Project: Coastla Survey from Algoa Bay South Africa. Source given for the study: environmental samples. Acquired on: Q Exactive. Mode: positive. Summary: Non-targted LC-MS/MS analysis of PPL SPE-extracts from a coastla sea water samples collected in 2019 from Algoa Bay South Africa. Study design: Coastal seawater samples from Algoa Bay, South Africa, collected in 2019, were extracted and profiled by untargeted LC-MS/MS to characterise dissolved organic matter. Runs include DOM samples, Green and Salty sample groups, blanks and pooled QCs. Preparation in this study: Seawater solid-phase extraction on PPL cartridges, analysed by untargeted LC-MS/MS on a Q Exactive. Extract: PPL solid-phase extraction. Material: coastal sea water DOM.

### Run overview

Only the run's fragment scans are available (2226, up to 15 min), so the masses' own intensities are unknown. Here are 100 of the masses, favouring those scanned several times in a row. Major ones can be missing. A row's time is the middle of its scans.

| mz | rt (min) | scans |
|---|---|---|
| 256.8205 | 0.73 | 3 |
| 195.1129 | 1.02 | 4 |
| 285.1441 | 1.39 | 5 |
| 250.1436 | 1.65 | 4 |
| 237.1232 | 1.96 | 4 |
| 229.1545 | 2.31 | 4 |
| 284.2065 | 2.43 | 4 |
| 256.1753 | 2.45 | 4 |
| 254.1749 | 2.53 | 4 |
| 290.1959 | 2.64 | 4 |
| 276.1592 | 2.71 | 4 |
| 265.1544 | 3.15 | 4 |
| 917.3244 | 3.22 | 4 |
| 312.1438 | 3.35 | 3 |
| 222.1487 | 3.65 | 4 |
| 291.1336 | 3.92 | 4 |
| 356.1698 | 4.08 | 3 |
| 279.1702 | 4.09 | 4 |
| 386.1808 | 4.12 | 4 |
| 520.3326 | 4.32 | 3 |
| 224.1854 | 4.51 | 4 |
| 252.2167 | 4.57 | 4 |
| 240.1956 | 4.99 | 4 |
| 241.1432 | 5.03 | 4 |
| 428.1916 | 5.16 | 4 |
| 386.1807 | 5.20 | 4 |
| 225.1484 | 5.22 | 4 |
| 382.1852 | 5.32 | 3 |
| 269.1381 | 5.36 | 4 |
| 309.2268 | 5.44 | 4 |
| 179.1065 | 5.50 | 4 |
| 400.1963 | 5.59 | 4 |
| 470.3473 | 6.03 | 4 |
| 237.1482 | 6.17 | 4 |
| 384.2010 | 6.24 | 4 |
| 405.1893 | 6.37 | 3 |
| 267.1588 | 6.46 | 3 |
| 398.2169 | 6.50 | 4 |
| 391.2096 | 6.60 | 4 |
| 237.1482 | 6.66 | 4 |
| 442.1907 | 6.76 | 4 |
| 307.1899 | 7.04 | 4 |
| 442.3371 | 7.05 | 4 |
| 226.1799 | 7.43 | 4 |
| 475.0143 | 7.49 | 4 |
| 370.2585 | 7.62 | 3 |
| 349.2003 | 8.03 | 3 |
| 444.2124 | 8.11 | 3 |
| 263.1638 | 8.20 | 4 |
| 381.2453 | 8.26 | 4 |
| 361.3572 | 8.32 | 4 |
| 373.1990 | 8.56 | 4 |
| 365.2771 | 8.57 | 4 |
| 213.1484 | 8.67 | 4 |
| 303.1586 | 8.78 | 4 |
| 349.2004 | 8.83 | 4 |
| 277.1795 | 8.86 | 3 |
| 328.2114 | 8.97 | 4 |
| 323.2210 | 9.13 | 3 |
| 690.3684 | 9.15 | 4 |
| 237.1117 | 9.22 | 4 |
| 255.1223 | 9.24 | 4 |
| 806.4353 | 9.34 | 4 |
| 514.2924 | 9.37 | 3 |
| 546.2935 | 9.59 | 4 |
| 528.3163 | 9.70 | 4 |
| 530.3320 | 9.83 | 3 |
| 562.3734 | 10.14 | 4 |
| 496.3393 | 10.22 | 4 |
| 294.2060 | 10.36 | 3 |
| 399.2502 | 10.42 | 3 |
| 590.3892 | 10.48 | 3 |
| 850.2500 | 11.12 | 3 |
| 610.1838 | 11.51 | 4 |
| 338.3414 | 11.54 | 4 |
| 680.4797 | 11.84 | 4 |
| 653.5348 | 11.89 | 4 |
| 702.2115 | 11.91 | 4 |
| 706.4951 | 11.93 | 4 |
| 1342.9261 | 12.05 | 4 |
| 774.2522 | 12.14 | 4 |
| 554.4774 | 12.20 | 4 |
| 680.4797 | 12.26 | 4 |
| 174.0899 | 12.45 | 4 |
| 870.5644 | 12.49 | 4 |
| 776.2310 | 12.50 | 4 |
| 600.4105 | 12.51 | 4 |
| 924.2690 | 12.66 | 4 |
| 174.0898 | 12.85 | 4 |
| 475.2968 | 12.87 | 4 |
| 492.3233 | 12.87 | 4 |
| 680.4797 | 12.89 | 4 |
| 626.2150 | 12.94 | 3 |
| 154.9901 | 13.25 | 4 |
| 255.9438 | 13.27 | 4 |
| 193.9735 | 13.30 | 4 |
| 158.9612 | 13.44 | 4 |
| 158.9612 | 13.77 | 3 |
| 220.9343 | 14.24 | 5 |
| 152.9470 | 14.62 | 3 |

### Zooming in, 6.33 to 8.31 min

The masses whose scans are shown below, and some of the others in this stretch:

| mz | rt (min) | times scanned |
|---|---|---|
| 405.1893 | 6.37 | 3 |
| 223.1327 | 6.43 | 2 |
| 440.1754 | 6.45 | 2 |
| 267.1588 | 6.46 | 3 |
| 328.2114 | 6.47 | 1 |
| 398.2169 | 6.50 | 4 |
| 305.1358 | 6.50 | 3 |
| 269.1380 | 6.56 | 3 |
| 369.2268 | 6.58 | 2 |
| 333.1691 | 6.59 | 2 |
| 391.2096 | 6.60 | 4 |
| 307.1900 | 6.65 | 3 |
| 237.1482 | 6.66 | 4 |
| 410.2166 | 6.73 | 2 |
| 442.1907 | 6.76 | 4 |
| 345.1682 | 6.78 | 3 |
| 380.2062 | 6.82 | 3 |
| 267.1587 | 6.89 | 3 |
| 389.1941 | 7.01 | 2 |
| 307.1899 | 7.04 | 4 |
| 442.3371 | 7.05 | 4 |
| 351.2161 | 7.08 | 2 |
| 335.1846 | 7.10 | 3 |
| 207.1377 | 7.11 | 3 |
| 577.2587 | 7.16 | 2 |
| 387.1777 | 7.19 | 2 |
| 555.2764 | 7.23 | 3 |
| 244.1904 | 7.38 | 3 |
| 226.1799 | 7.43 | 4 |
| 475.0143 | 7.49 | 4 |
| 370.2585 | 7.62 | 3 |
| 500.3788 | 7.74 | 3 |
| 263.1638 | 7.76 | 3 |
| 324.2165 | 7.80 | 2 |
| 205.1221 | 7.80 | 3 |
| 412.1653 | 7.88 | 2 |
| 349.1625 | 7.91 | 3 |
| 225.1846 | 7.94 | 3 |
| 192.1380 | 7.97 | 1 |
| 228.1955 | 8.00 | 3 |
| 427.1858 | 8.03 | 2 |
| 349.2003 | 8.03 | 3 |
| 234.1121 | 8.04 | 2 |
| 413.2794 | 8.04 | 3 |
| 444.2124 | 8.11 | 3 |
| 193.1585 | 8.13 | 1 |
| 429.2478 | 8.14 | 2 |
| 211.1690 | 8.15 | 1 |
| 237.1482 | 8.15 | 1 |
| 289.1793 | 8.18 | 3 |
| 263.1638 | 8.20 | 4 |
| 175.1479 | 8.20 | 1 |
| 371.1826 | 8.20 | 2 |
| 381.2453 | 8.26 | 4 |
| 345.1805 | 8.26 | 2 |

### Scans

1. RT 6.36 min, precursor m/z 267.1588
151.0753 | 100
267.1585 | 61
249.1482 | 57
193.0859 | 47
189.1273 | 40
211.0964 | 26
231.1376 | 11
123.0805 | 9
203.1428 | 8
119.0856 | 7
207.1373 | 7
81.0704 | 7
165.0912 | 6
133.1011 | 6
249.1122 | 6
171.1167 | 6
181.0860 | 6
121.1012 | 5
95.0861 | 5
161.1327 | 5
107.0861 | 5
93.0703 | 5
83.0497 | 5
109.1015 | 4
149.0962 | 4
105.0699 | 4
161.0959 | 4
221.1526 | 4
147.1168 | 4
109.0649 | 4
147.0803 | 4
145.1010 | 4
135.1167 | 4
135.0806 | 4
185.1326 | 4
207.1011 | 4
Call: Composition C15H23O4+; not identified further. (p = 1.00).
Fragment ions: 267.1585: precursor; 249.1482: C15H21O3+ loss of H2O; 231.1376: C15H19O2+ loss of 2 H2O; 211.0964: C11H15O4+ loss of C4H8; 203.1428: C14H19O+ loss of CH2O2 + H2O; 193.0859: C11H13O3+ loss of C4H10O; 189.1273: C13H17O+ loss of C2H6O3; 181.0860: C10H13O3+ loss of C5H10O; 171.1167: C13H15+; 165.0912: C10H13O2+ loss of C5H10O2; 161.1327: C12H17+ loss of C3H6O4; 161.0959: C11H13O+ loss of C4H10O3; 151.0753: C9H11O2+ loss of C6H12O2; 149.0962: C10H13O+ loss of C5H10O3; 133.1011: C10H13+ loss of C5H10O4; 123.0805: C8H11O+ loss of C7H12O3; 121.1012: C9H13+ loss of C6H10O4; 119.0856: C9H11+ loss of C6H12O4; 109.1015: C8H13+ loss of C7H10O4; 107.0861: C8H11+ loss of C7H12O4; 105.0699: C8H9+ loss of C7H14O4; 95.0861: C7H11+ loss of C8H12O4; 93.0703: C7H9+ loss of C8H14O4; 83.0497: C5H7O+ loss of C10H16O3; 81.0704: C6H9+ loss of C9H14O4

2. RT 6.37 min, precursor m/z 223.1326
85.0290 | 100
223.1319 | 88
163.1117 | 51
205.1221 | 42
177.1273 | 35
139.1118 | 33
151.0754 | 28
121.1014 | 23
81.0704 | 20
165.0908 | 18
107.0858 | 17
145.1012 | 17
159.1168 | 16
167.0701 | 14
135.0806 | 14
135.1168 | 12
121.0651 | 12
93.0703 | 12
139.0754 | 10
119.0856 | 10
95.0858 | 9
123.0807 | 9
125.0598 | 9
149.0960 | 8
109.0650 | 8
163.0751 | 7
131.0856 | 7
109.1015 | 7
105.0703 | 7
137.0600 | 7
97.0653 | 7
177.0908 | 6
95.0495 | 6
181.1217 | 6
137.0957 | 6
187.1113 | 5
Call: Likely formula C13H18O3 ([M+H]+, ion C13H19O3+). (p = 0.85).
Fragment ions: 223.1319: precursor; 205.1221: C13H17O2+ loss of H2O; 187.1113: C13H15O+ loss of 2 H2O; 177.1273: C12H17O+ loss of CH2O2; 177.0908: C11H13O2+ loss of C2H6O; 167.0701: C9H11O3+ loss of C4H8; 165.0908: C10H13O2+ loss of C3H6O; 163.1117: C11H15O+ loss of C2H4O2; 163.0751: C10H11O2+ loss of C3H8O; 159.1168: C12H15+ loss of CH2O2 + H2O; 151.0754: C9H11O2+ loss of C4H8O; 149.0960: C10H13O+ loss of C3H6O2; 145.1012: C11H13+ loss of C2H6O3; 139.1118: C9H15O+ loss of C4H4O2; 139.0754: C8H11O2+ loss of C5H8O; 137.0957: C9H13O+ loss of C4H6O2; 137.0600: C8H9O2+ loss of C5H10O; 135.1168: C10H15+ loss of C3H4O3; 135.0806: C9H11O+ loss of C4H8O2; 131.0856: C10H11+ loss of C3H8O3; 125.0598: C7H9O2+ loss of C6H10O; 123.0807: C8H11O+ loss of C5H8O2; 121.1014: C9H13+ loss of C4H6O3; 121.0651: C8H9O+ loss of C5H10O2; 119.0856: C9H11+ loss of C4H8O3; 109.1015: C8H13+ loss of C5H6O3; 109.0650: C7H9O+ loss of C6H10O2; 107.0858: C8H11+ loss of C5H8O3; 105.0703: C8H9+ loss of C5H10O3; 97.0653: C6H9O+ loss of C7H10O2; 95.0858: C7H11+ loss of C6H8O3; 95.0495: C6H7O+ loss of C7H12O2; 93.0703: C7H9+ loss of C6H10O3; 85.0290: C4H5O2+ loss of C9H14O; 81.0704: C6H9+ loss of C7H10O3

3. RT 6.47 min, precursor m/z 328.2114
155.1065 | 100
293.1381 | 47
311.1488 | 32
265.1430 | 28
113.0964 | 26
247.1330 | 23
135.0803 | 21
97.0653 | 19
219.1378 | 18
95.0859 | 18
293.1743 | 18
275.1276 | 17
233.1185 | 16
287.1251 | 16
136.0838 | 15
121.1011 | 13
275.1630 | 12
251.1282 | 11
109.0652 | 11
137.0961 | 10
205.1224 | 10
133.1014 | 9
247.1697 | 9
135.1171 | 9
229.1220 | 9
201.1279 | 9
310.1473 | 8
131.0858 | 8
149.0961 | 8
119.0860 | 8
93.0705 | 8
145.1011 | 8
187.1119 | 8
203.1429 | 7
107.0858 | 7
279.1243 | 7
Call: Likely formula C17H26O5 ([M+NH4]+, ion C17H30NO5+). (p = 0.89).
Fragment ions: 251.1282: C14H19O4+; 247.1697: C16H23O2+; 247.1330: C15H19O3+; 233.1185: C14H17O3+; 229.1220: C15H17O2+; 219.1378: C14H19O2+; 203.1429: C14H19O+; 201.1279: C14H17O+; 155.1065: C9H15O2+ loss of C8H15NO3; 149.0961: C10H13O+ loss of C7H17NO4; 145.1011: C11H13+; 137.0961: C9H13O+ loss of C8H17NO4; 135.1171: C10H15+ loss of C7H15NO5; 135.0803: C9H11O+ loss of C8H19NO4; 133.1014: C10H13+ loss of C7H17NO5; 131.0858: C10H11+; 121.1011: C9H13+; 119.0860: C9H11+; 113.0964: C7H13O+; 109.0652: C7H9O+; 107.0858: C8H11+; 97.0653: C6H9O+; 95.0859: C7H11+; 93.0705: C7H9+

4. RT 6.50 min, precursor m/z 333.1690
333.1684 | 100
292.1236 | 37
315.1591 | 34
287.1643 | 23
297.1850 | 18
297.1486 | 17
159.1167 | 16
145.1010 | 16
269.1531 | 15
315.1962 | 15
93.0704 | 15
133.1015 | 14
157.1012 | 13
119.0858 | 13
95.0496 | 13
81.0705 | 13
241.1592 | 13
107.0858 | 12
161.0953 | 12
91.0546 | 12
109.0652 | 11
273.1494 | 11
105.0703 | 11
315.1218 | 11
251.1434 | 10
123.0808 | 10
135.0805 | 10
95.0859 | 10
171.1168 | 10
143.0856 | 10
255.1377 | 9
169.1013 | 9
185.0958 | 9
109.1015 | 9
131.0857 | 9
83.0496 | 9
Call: Precursor loses H2O to 315.1591, 2 H2O to 297.1486, CH2O2 to 287.1643, CH2O2 + H2O to 269.1531. By mass alone: 171.1168 C13H15+, 169.1013 C13H13+, 159.1167 C12H15+, 157.1012 C12H13+, 145.1010 C11H13+, 143.0856 C11H11+, 135.0805 C9H11O+, 133.1015 C10H13+, 131.0857 C10H11+, 123.0808 C8H11O+, 119.0858 C9H11+, 109.1015 C8H13+, 109.0652 C7H9O+, 107.0858 C8H11+, 105.0703 C8H9+, 95.0859 C7H11+, 95.0496 C6H7O+, 93.0704 C7H9+, 91.0546 C7H7+, 83.0496 C5H7O+, 81.0705 C6H9+.

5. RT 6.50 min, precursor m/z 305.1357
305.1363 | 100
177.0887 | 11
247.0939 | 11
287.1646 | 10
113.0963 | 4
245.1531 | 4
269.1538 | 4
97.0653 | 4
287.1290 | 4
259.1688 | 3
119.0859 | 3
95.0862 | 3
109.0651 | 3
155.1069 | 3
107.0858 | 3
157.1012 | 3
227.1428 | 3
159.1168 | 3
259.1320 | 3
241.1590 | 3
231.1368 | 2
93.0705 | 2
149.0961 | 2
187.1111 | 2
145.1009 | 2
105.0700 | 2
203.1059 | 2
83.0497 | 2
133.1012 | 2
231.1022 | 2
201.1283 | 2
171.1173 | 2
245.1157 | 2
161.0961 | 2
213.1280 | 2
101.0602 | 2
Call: Likely formula C15H22O5 ([M+Na]+, ion C15H22NaO5+). (p = 0.88).
Fragment ions: 305.1363: precursor; 259.1320: C14H20NaO3+ loss of CH2O2; 247.0939: C12H16NaO4+ loss of C3H6O; 245.1157: C13H18NaO3+ loss of C2H4O2; 231.1368: C13H20NaO2+ loss of C2H2O3; 231.1022: C14H15O3+; 213.1280: C15H17O+; 201.1283: C14H17O+; 177.0887: C9H14NaO2+ loss of C6H8O3; 171.1173: C13H15+; 161.0961: C11H13O+ loss of C4H9NaO4; 159.1168: C12H15+ loss of C3H7NaO5; 157.1012: C12H13+; 155.1069: C9H15O2+ loss of C6H7NaO3; 149.0961: C10H13O+ loss of C5H9NaO4; 145.1009: C11H13+ loss of C4H9NaO5; 133.1012: C10H13+ loss of C5H9NaO5; 119.0859: C9H11+ loss of C6H11NaO5; 113.0963: C7H13O+ loss of C8H9NaO4; 109.0651: C7H9O+ loss of C8H13NaO4; 107.0858: C8H11+ loss of C7H11NaO5; 105.0700: C8H9+; 101.0602: C5H9O2+; 97.0653: C6H9O+; 95.0862: C7H11+; 93.0705: C7H9+; 83.0497: C5H7O+

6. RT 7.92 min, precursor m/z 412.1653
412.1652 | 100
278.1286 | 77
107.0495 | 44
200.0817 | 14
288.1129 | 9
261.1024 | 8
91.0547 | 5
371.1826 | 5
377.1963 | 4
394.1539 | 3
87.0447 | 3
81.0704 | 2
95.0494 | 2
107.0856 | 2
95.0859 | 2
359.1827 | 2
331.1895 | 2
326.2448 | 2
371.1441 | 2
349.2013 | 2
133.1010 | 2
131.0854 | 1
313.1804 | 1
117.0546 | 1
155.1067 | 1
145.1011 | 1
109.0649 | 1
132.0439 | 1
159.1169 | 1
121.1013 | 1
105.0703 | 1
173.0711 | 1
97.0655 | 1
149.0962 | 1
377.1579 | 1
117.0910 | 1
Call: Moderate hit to Coelenteramide, O=C(Cc1ccc(O)cc1)Nc1ncc(-c2ccc(O)cc2)nc1Cc1ccccc1; C25H21N3O3 as [M+H]+. The formula is firmer than the structure. Compound class: Benzenoids / Benzene and substituted derivatives.
Fragment ions: 412.1652: precursor; 288.1129: C18H14N3O+ loss of C7H8O2; 278.1286: C17H16N3O+ loss of C8H6O2; 261.1024: C17H13N2O+ loss of C8H9NO2; 200.0817: C11H10N3O+; 107.0495: C7H7O+; 91.0547: C7H7+

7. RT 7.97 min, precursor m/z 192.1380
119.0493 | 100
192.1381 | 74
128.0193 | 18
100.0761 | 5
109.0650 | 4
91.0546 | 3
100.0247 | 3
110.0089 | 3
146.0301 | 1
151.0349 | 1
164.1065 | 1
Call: Composition C12H18NO+; not identified further. (p = 1.00). Likely class: Benzene and substituted derivatives.
Fragment ions: 192.1381: precursor; 119.0493: C8H7O+ loss of C4H11N; 100.0761: C5H10NO+ loss of C7H8

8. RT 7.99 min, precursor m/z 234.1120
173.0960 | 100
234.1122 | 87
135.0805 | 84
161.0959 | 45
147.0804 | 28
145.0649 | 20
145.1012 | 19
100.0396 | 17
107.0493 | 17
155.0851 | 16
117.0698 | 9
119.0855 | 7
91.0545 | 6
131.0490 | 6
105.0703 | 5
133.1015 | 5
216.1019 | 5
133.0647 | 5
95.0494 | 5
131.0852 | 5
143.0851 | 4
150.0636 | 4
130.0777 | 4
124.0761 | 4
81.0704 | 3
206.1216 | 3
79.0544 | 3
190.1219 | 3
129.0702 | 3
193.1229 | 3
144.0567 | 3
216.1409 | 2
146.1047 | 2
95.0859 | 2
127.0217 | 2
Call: Likely formula C13H15NO3 ([M+H]+, ion C13H16NO3+). (p = 0.97). Likely class: Phenol ethers.
Fragment ions: 234.1122: precursor; 216.1019: C13H14NO2+ loss of H2O; 173.0960: C12H13O+ loss of CH3NO2; 161.0959: C11H13O+ loss of C2H3NO2; 155.0851: C12H11+ loss of CH5NO3; 147.0804: C10H11O+ loss of C3H5NO2; 145.1012: C11H13+ loss of C2H3NO3; 145.0649: C10H9O+ loss of C3H7NO2; 143.0851: C11H11+ loss of C2H5NO3; 135.0805: C9H11O+ loss of C4H5NO2; 133.1015: C10H13+ loss of C3H3NO3; 133.0647: C9H9O+ loss of C4H7NO2; 131.0852: C10H11+ loss of C3H5NO3; 131.0490: C9H7O+ loss of C4H9NO2; 119.0855: C9H11+ loss of C4H5NO3; 117.0698: C9H9+ loss of C4H7NO3; 107.0493: C7H7O+ loss of C6H9NO2; 105.0703: C8H9+ loss of C5H7NO3; 100.0396: C4H6NO2+ loss of C9H10O; 95.0494: C6H7O+ loss of C7H9NO2; 91.0545: C7H7+ loss of C6H9NO3

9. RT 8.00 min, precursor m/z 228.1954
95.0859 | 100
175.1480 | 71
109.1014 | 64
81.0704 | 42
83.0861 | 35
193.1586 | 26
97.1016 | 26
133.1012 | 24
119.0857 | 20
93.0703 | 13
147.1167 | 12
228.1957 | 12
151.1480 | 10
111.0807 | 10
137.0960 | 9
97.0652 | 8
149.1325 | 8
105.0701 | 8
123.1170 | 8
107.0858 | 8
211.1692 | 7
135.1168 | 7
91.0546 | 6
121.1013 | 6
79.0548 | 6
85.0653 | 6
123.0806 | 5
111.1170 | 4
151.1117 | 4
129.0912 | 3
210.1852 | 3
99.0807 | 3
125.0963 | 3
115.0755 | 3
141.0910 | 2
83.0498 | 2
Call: Composition C13H26NO2+; not identified further. (p = 1.00). Likely class: Fatty Acyls.
Fragment ions: 228.1957: precursor; 211.1692: C13H23O2+ loss of NH3; 193.1586: C13H21O+ loss of H2O + NH3; 175.1480: C13H19+ loss of 2 H2O + NH3; 151.1480: C11H19+ loss of C2H7NO2; 149.1325: C11H17+; 147.1167: C11H15+; 135.1168: C10H15+; 133.1012: C10H13+; 123.1170: C9H15+ loss of C4H11NO2; 123.0806: C8H11O+; 121.1013: C9H13+; 119.0857: C9H11+; 111.0807: C7H11O+ loss of C6H15NO; 109.1014: C8H13+ loss of C5H13NO2; 107.0858: C8H11+; 105.0701: C8H9+; 97.1016: C7H13+ loss of C6H13NO2; 97.0652: C6H9O+ loss of C7H17NO; 95.0859: C7H11+ loss of C6H15NO2; 93.0703: C7H9+; 91.0546: C7H7+; 85.0653: C5H9O+ loss of C8H17NO; 83.0861: C6H11+ loss of C7H15NO2; 81.0704: C6H9+ loss of C7H17NO2; 79.0548: C6H7+

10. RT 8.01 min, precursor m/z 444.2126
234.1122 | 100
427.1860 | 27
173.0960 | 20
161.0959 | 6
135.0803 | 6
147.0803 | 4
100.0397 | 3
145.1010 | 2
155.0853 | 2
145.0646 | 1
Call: Composition C23H30N3O6+; not identified further. (p = 1.00). Likely class: Benzene and substituted derivatives.
Fragment ions: 427.1860: C23H27N2O6+ loss of NH3; 234.1122: C13H16NO3+; 173.0960: C12H13O+; 161.0959: C11H13O+; 147.0803: C10H11O+; 135.0803: C9H11O+

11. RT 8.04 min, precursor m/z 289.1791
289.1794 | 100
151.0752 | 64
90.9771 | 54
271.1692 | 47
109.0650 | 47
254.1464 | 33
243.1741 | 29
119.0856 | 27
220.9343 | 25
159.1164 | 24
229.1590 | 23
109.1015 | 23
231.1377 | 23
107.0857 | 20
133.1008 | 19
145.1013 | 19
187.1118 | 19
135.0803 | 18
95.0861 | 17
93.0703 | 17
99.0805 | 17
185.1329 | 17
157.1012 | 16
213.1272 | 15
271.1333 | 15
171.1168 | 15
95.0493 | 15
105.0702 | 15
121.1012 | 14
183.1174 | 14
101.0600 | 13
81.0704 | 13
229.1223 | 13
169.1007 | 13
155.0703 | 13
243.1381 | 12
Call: Composition C18H25O3+; not identified further. (p = 1.00).
Fragment ions: 289.1794: precursor; 271.1692: C18H23O2+ loss of H2O; 243.1741: C17H23O+ loss of CH2O2; 243.1381: C16H19O2+ loss of C2H6O; 231.1377: C15H19O2+ loss of C3H6O; 229.1590: C16H21O+ loss of C2H4O2; 229.1223: C15H17O2+ loss of C3H8O; 213.1272: C15H17O+ loss of C3H8O2; 187.1118: C13H15O+ loss of C5H10O2; 185.1329: C14H17+ loss of C4H8O3; 183.1174: C14H15+ loss of C4H10O3; 171.1168: C13H15+ loss of C5H10O3; 169.1007: C13H13+ loss of C5H12O3; 159.1164: C12H15+ loss of C6H10O3; 157.1012: C12H13+ loss of C6H12O3; 155.0703: C8H11O3+ loss of C10H14; 151.0752: C9H11O2+ loss of C9H14O; 145.1013: C11H13+ loss of C7H12O3; 135.0803: C9H11O+ loss of C9H14O2; 133.1008: C10H13+ loss of C8H12O3; 121.1012: C9H13+ loss of C9H12O3; 119.0856: C9H11+ loss of C9H14O3; 109.1015: C8H13+ loss of C10H12O3; 109.0650: C7H9O+ loss of C11H16O2; 107.0857: C8H11+ loss of C10H14O3; 105.0702: C8H9+ loss of C10H16O3; 101.0600: C5H9O2+ loss of C13H16O; 99.0805: C6H11O+ loss of C12H14O2; 95.0861: C7H11+ loss of C11H14O3; 95.0493: C6H7O+ loss of C12H18O2; 93.0703: C7H9+ loss of C11H16O3; 81.0704: C6H9+

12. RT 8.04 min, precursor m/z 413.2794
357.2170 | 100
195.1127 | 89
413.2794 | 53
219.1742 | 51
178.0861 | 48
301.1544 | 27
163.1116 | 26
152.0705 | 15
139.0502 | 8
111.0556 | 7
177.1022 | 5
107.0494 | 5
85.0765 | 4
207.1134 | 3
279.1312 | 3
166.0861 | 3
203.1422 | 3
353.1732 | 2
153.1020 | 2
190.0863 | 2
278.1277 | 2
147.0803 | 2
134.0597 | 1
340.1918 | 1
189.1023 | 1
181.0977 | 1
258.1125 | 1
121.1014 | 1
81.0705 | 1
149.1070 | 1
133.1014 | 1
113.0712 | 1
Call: Likely formula C25H36N2O3 ([M+H]+, ion C25H37N2O3+). (p = 0.96).
Fragment ions: 413.2794: precursor; 357.2170: C21H29N2O3+ loss of C4H8; 301.1544: C17H21N2O3+ loss of C8H16; 219.1742: C15H23O+ loss of C10H14N2O2; 195.1127: C10H15N2O2+; 178.0861: C10H12NO2+; 177.1022: C10H13N2O+; 163.1116: C11H15O+; 152.0705: C8H10NO2+; 139.0502: C6H7N2O2+; 111.0556: C5H7N2O+; 107.0494: C7H7O+

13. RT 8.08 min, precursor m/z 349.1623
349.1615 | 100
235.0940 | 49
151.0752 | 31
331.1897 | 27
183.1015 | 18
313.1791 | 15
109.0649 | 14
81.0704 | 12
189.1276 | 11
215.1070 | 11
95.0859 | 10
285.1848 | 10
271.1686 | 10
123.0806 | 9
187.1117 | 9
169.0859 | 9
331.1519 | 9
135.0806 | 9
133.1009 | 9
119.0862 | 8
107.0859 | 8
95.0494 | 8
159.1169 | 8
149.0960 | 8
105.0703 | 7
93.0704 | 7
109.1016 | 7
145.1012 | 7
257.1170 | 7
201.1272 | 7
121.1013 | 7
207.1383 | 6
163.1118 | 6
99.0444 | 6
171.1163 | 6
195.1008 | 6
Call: Composition C17H26NaO6+; not identified further. This ion alone may not settle the call. (p = 0.91).
Fragment ions: 349.1615: precursor; 331.1519: C17H24NaO5+ loss of H2O; 257.1170: C16H17O3+; 235.0940: C11H16NaO4+ loss of C6H10O2; 215.1070: C14H15O2+; 207.1383: C13H19O2+ loss of C4H7NaO4; 201.1272: C14H17O+; 189.1276: C13H17O+ loss of C4H9NaO5; 187.1117: C13H15O+; 183.1015: C10H15O3+ loss of C7H11NaO3; 171.1163: C13H15+; 169.0859: C9H13O3+ loss of C8H13NaO3; 163.1118: C11H15O+ loss of C6H11NaO5; 159.1169: C12H15+ loss of C5H11NaO6; 151.0752: C9H11O2+ loss of C8H15NaO4; 149.0960: C10H13O+; 145.1012: C11H13+; 135.0806: C9H11O+; 133.1009: C10H13+; 123.0806: C8H11O+; 121.1013: C9H13+; 119.0862: C9H11+; 109.1016: C8H13+; 109.0649: C7H9O+; 107.0859: C8H11+; 105.0703: C8H9+; 99.0444: C5H7O2+; 95.0859: C7H11+; 95.0494: C6H7O+; 93.0704: C7H9+; 81.0704: C6H9+

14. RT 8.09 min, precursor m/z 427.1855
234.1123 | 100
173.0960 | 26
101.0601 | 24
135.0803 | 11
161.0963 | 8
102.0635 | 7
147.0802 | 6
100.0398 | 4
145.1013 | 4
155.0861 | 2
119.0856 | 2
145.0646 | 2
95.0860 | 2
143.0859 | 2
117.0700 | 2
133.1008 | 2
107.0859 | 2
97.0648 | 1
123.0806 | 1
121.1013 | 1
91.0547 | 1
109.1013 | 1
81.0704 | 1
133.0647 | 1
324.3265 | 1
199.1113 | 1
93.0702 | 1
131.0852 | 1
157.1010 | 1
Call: [M+H]+ of C23H26N2O6; best candidate, uncertain: CC(C)(c1ccc(OCC2CNC(=O)O2)cc1)c1ccc(OCC2CNC(=O)O2)cc1. (p = 0.54).
Fragment ions: 234.1123: C13H16NO3+ loss of C10H11NO3; 173.0960: C12H13O+; 161.0963: C11H13O+; 147.0802: C10H11O+; 135.0803: C9H11O+; 101.0601: C5H9O2+; 100.0398: C4H6NO2+
Ranked candidates for C23H26N2O6 [M+H]+: CC(C)(c1ccc(OCC2CNC(=O)O2)cc1)c1ccc(OCC2CNC(=O)O2)cc1: 0.54; other: 0.46

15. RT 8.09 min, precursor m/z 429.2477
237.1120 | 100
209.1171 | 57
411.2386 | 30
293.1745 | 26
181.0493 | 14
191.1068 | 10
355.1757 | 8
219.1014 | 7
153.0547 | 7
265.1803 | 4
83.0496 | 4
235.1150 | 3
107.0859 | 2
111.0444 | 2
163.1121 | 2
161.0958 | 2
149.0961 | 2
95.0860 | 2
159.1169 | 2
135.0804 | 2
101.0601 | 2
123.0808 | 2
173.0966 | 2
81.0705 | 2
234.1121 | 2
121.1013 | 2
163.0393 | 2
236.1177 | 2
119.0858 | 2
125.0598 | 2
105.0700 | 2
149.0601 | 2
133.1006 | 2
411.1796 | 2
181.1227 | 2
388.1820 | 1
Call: Composition C22H37O8+; not identified further. (p = 0.98).
Fragment ions: 411.2386: C22H35O7+ loss of H2O; 355.1757: C18H27O7+ loss of C4H10O; 293.1745: C17H25O4+ loss of C5H12O4; 265.1803: C16H25O3+ loss of C6H12O5; 237.1120: C13H17O4+ loss of C9H20O4; 219.1014: C13H15O3+; 209.1171: C12H17O3+; 191.1068: C12H15O2+; 181.0493: C9H9O4+; 153.0547: C8H9O3+; 83.0496: C5H7O+

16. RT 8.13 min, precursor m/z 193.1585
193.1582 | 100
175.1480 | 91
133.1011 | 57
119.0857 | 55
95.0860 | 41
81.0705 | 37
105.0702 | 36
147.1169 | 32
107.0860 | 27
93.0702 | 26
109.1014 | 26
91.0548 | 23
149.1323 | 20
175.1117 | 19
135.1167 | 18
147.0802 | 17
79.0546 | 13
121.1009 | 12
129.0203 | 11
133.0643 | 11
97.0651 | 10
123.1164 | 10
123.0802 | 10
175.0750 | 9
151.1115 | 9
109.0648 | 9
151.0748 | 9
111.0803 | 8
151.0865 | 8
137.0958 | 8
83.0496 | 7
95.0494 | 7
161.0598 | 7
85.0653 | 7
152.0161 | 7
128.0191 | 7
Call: Composition C13H21O+; not identified further. Possibly formed in the source. (p = 1.00).
Fragment ions: 193.1582: precursor; 175.1480: C13H19+ loss of H2O; 151.1115: C10H15O+ loss of C3H6; 149.1323: C11H17+ loss of C2H4O; 147.1169: C11H15+ loss of C2H6O; 137.0958: C9H13O+ loss of C4H8; 135.1167: C10H15+ loss of C3H6O; 133.1011: C10H13+ loss of C3H8O; 123.1164: C9H15+ loss of C4H6O; 123.0802: C8H11O+ loss of C5H10; 121.1009: C9H13+ loss of C4H8O; 119.0857: C9H11+ loss of C4H10O; 111.0803: C7H11O+ loss of C6H10; 109.1014: C8H13+ loss of C5H8O; 109.0648: C7H9O+ loss of C6H12; 107.0860: C8H11+ loss of C5H10O; 105.0702: C8H9+ loss of C5H12O; 97.0651: C6H9O+ loss of C7H12; 95.0860: C7H11+ loss of C6H10O; 95.0494: C6H7O+ loss of C7H14; 93.0702: C7H9+ loss of C6H12O; 91.0548: C7H7+ loss of C6H14O; 85.0653: C5H9O+ loss of C8H12; 83.0496: C5H7O+ loss of C8H14; 81.0705: C6H9+ loss of C7H12O; 79.0546: C6H7+ loss of C7H14O

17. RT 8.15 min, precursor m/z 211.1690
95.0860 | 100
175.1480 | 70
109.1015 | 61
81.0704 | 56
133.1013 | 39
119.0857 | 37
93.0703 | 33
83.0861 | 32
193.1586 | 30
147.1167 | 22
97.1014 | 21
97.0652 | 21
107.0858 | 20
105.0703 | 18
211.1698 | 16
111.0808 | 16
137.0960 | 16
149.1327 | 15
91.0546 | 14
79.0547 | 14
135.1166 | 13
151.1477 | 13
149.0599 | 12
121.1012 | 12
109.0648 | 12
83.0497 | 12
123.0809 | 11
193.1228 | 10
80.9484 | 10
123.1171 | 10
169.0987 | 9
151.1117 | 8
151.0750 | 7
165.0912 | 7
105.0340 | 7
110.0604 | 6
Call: Composition C13H23O2+; not identified further. (p = 1.00).
Fragment ions: 211.1698: precursor; 193.1586: C13H21O+ loss of H2O; 175.1480: C13H19+ loss of 2 H2O; 151.1477: C11H19+ loss of C2H4O2; 151.1117: C10H15O+ loss of C3H8O; 149.1327: C11H17+ loss of C2H6O2; 147.1167: C11H15+; 137.0960: C9H13O+ loss of C4H10O; 135.1166: C10H15+ loss of C3H8O2; 133.1013: C10H13+; 123.1171: C9H15+ loss of C4H8O2; 123.0809: C8H11O+ loss of C5H12O; 121.1012: C9H13+ loss of C4H10O2; 111.0808: C7H11O+ loss of C6H12O; 109.1015: C8H13+ loss of C5H10O2; 109.0648: C7H9O+ loss of C6H14O; 107.0858: C8H11+ loss of C5H12O2; 105.0703: C8H9+; 97.1014: C7H13+ loss of C6H10O2; 97.0652: C6H9O+ loss of C7H14O; 95.0860: C7H11+ loss of C6H12O2; 93.0703: C7H9+ loss of C6H14O2; 91.0546: C7H7+; 83.0861: C6H11+ loss of C7H12O2; 83.0497: C5H7O+ loss of C8H16O; 81.0704: C6H9+ loss of C7H14O2; 79.0547: C6H7+ loss of C7H16O2

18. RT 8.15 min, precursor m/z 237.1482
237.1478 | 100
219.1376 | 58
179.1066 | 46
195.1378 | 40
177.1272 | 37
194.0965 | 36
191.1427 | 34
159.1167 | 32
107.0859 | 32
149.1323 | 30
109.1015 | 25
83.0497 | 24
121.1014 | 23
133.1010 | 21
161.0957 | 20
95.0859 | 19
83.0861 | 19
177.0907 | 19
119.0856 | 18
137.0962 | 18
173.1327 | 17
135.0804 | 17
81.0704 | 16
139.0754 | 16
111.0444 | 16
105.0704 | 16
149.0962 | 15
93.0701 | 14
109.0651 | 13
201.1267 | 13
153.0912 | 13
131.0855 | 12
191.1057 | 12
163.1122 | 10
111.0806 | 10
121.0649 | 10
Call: Level 3: related to the [M+H-2H2O]+ ion of Dihydroartemisinin, CC1CCC2C(C)C(O)OC3OC4(C)CCC1C32OO4, with -C (-12.0000 Da). (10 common, 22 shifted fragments) That gives C14H21O3+. Treat the relationship as a lead only.
Fragment ions: 237.1478: precursor; 219.1376: C14H19O2+ loss of H2O; 191.1427: C13H19O+ loss of CH2O2; 179.1066: C11H15O2+ loss of C3H6O; 177.1272: C12H17O+ loss of C2H4O2; 173.1327: C13H17+ loss of CH2O2 + H2O; 163.1122: C11H15O+ loss of C3H6O2; 161.0957: C11H13O+ loss of C3H8O2; 159.1167: C12H15+ loss of C2H6O3; 149.1323: C11H17+ loss of C3H4O3; 149.0962: C10H13O+ loss of C4H8O2; 139.0754: C8H11O2+ loss of C6H10O; 137.0962: C9H13O+ loss of C5H8O2; 135.0804: C9H11O+ loss of C5H10O2; 133.1010: C10H13+ loss of C4H8O3; 131.0855: C10H11+ loss of C4H10O3; 121.1014: C9H13+ loss of C5H8O3; 121.0649: C8H9O+ loss of C6H12O2; 119.0856: C9H11+ loss of C5H10O3; 111.0806: C7H11O+ loss of C7H10O2; 109.1015: C8H13+ loss of C6H8O3; 109.0651: C7H9O+ loss of C7H12O2; 107.0859: C8H11+ loss of C6H10O3; 105.0704: C8H9+ loss of C6H12O3; 95.0859: C7H11+ loss of C7H10O3; 93.0701: C7H9+ loss of C7H12O3; 83.0861: C6H11+ loss of C8H10O3; 83.0497: C5H7O+ loss of C9H14O2; 81.0704: C6H9+ loss of C8H12O3

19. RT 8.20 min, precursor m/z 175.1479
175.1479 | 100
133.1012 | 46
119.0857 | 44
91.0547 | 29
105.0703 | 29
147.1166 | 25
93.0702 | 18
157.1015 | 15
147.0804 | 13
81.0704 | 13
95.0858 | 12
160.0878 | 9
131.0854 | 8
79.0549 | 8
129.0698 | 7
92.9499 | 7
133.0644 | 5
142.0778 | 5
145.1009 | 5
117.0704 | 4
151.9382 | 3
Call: Composition C13H19+; not identified further. Possibly formed in the source. (p = 0.99).
Fragment ions: 175.1479: precursor; 147.1166: C11H15+ loss of C2H4; 145.1009: C11H13+ loss of C2H6; 133.1012: C10H13+ loss of C3H6; 131.0854: C10H11+ loss of C3H8; 119.0857: C9H11+ loss of C4H8; 117.0704: C9H9+ loss of C4H10; 105.0703: C8H9+ loss of C5H10; 95.0858: C7H11+ loss of C6H8; 93.0702: C7H9+ loss of C6H10; 91.0547: C7H7+ loss of C6H12; 81.0704: C6H9+ loss of C7H10; 79.0549: C6H7+ loss of C7H12

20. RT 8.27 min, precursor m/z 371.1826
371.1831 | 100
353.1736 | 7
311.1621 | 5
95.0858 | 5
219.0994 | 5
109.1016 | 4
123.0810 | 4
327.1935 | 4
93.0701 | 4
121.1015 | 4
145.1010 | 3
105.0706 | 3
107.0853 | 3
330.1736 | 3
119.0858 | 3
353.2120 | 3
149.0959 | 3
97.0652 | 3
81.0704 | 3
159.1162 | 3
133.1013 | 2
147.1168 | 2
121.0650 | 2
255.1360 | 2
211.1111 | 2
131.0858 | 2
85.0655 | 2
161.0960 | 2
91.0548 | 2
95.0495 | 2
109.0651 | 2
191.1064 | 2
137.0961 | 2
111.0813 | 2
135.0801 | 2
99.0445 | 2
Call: Likely formula C20H28O5 ([M+Na]+, ion C20H28NaO5+). (p = 0.99).
Fragment ions: 371.1831: precursor; 353.1736: C20H26NaO4+ loss of H2O; 327.1935: C19H28NaO3+ loss of CO2; 311.1621: C18H24NaO3+ loss of C2H4O2; 255.1360: C15H20NaO2+ loss of C5H8O3; 219.0994: C11H16NaO3+ loss of C9H12O2; 191.1064: C12H15O2+ loss of C8H13NaO3; 161.0960: C11H13O+; 159.1162: C12H15+; 149.0959: C10H13O+; 147.1168: C11H15+; 145.1010: C11H13+; 137.0961: C9H13O+; 135.0801: C9H11O+; 133.1013: C10H13+; 131.0858: C10H11+; 123.0810: C8H11O+; 121.1015: C9H13+; 121.0650: C8H9O+; 119.0858: C9H11+; 111.0813: C7H11O+; 109.1016: C8H13+; 109.0651: C7H9O+; 107.0853: C8H11+; 105.0706: C8H9+; 99.0445: C5H7O2+; 97.0652: C6H9O+; 95.0858: C7H11+; 95.0495: C6H7O+; 93.0701: C7H9+; 91.0548: C7H7+; 85.0655: C5H9O+; 81.0704: C6H9+

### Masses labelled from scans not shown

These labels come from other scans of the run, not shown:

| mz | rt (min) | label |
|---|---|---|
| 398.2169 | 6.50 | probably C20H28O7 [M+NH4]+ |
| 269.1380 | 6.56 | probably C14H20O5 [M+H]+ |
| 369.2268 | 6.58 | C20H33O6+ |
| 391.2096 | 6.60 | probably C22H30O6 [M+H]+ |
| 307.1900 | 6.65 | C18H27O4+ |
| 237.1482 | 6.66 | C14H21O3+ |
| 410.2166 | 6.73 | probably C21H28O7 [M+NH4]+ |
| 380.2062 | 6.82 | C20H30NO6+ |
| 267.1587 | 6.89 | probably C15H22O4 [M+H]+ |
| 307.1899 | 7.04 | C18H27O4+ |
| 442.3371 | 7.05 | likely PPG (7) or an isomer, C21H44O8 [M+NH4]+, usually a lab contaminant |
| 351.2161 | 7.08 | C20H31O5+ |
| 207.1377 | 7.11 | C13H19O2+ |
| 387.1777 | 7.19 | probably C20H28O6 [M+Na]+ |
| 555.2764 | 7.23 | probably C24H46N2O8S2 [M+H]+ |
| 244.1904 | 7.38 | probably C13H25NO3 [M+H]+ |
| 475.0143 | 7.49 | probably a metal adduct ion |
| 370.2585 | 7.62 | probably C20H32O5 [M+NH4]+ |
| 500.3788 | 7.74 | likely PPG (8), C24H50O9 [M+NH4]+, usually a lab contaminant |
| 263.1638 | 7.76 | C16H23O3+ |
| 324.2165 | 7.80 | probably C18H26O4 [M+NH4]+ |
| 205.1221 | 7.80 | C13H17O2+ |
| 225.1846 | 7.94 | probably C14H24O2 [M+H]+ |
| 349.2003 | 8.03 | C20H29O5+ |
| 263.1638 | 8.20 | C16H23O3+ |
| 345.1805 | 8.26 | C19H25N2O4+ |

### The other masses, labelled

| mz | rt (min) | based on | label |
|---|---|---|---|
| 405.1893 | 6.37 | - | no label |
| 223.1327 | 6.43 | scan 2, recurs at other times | probably C13H18O3 [M+H]+ (perhaps background, or a peak's tail) |
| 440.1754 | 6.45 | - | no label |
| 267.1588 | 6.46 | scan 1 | C15H23O4+ |
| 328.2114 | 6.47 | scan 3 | probably C17H26O5 [M+NH4]+ |
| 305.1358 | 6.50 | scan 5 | probably C15H22O5 [M+Na]+ |
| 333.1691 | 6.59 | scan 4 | no label |
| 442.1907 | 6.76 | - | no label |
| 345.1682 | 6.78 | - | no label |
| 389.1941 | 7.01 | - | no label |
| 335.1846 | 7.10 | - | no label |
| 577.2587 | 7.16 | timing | probably [M+Na]+ of the molecule that gives 555.2764 (C24H46N2O8S2) |
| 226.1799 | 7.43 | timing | probably [M+H-H2O]+ of the molecule that gives 244.1904 (C13H25NO3) |
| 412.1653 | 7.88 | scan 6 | tentatively Coelenteramide or an isomer, C25H21N3O3 [M+H]+ |
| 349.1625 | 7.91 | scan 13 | probably C17H26NaO6+ |
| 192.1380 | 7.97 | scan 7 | C12H18NO+ |
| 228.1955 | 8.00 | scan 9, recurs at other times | C13H26NO2+ (perhaps background, or a peak's tail) |
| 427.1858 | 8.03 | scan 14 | tentatively CC(C)(c1ccc(OCC2CNC(=O)O2)cc1)c1ccc(OCC2CNC(=O)O2)cc1, C23H26N2O6 [M+H]+, usually a lab contaminant |
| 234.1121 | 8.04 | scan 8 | probably C13H15NO3 [M+H]+ |
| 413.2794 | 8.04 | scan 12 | probably C25H36N2O3 [M+H]+ |
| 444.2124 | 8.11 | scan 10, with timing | probably [M+NH4]+ of the molecule that gives 427.1858 (C23H26N2O6), usually a lab contaminant |
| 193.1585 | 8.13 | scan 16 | C13H21O+ |
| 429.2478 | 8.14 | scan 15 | C22H37O8+ |
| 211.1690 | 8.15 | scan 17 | C13H23O2+ |
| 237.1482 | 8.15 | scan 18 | C14H21O3+ |
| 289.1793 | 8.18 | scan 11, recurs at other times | C18H25O3+ (perhaps background, or a peak's tail) |
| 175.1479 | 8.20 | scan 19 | C13H19+ |
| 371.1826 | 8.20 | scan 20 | probably C20H28O5 [M+Na]+ |
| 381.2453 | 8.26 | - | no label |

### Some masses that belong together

- At 7.23 min, 2 masses probably come from one molecule, C24H46N2O8S2: 555.2764 [M+H]+ and 577.2587 [M+Na]+.
- At 7.38 min, 2 masses probably come from one molecule, C13H25NO3: 244.1904 [M+H]+ and 226.1799 [M+H-H2O]+.
- At 8.03 min, 2 masses probably come from one molecule, tentatively CC(C)(c1ccc(OCC2CNC(=O)O2)cc1)c1ccc(OCC2CNC(=O)O2)cc1 (C23H26N2O6), usually a lab contaminant: 427.1858 [M+H]+ and 444.2124 [M+NH4]+.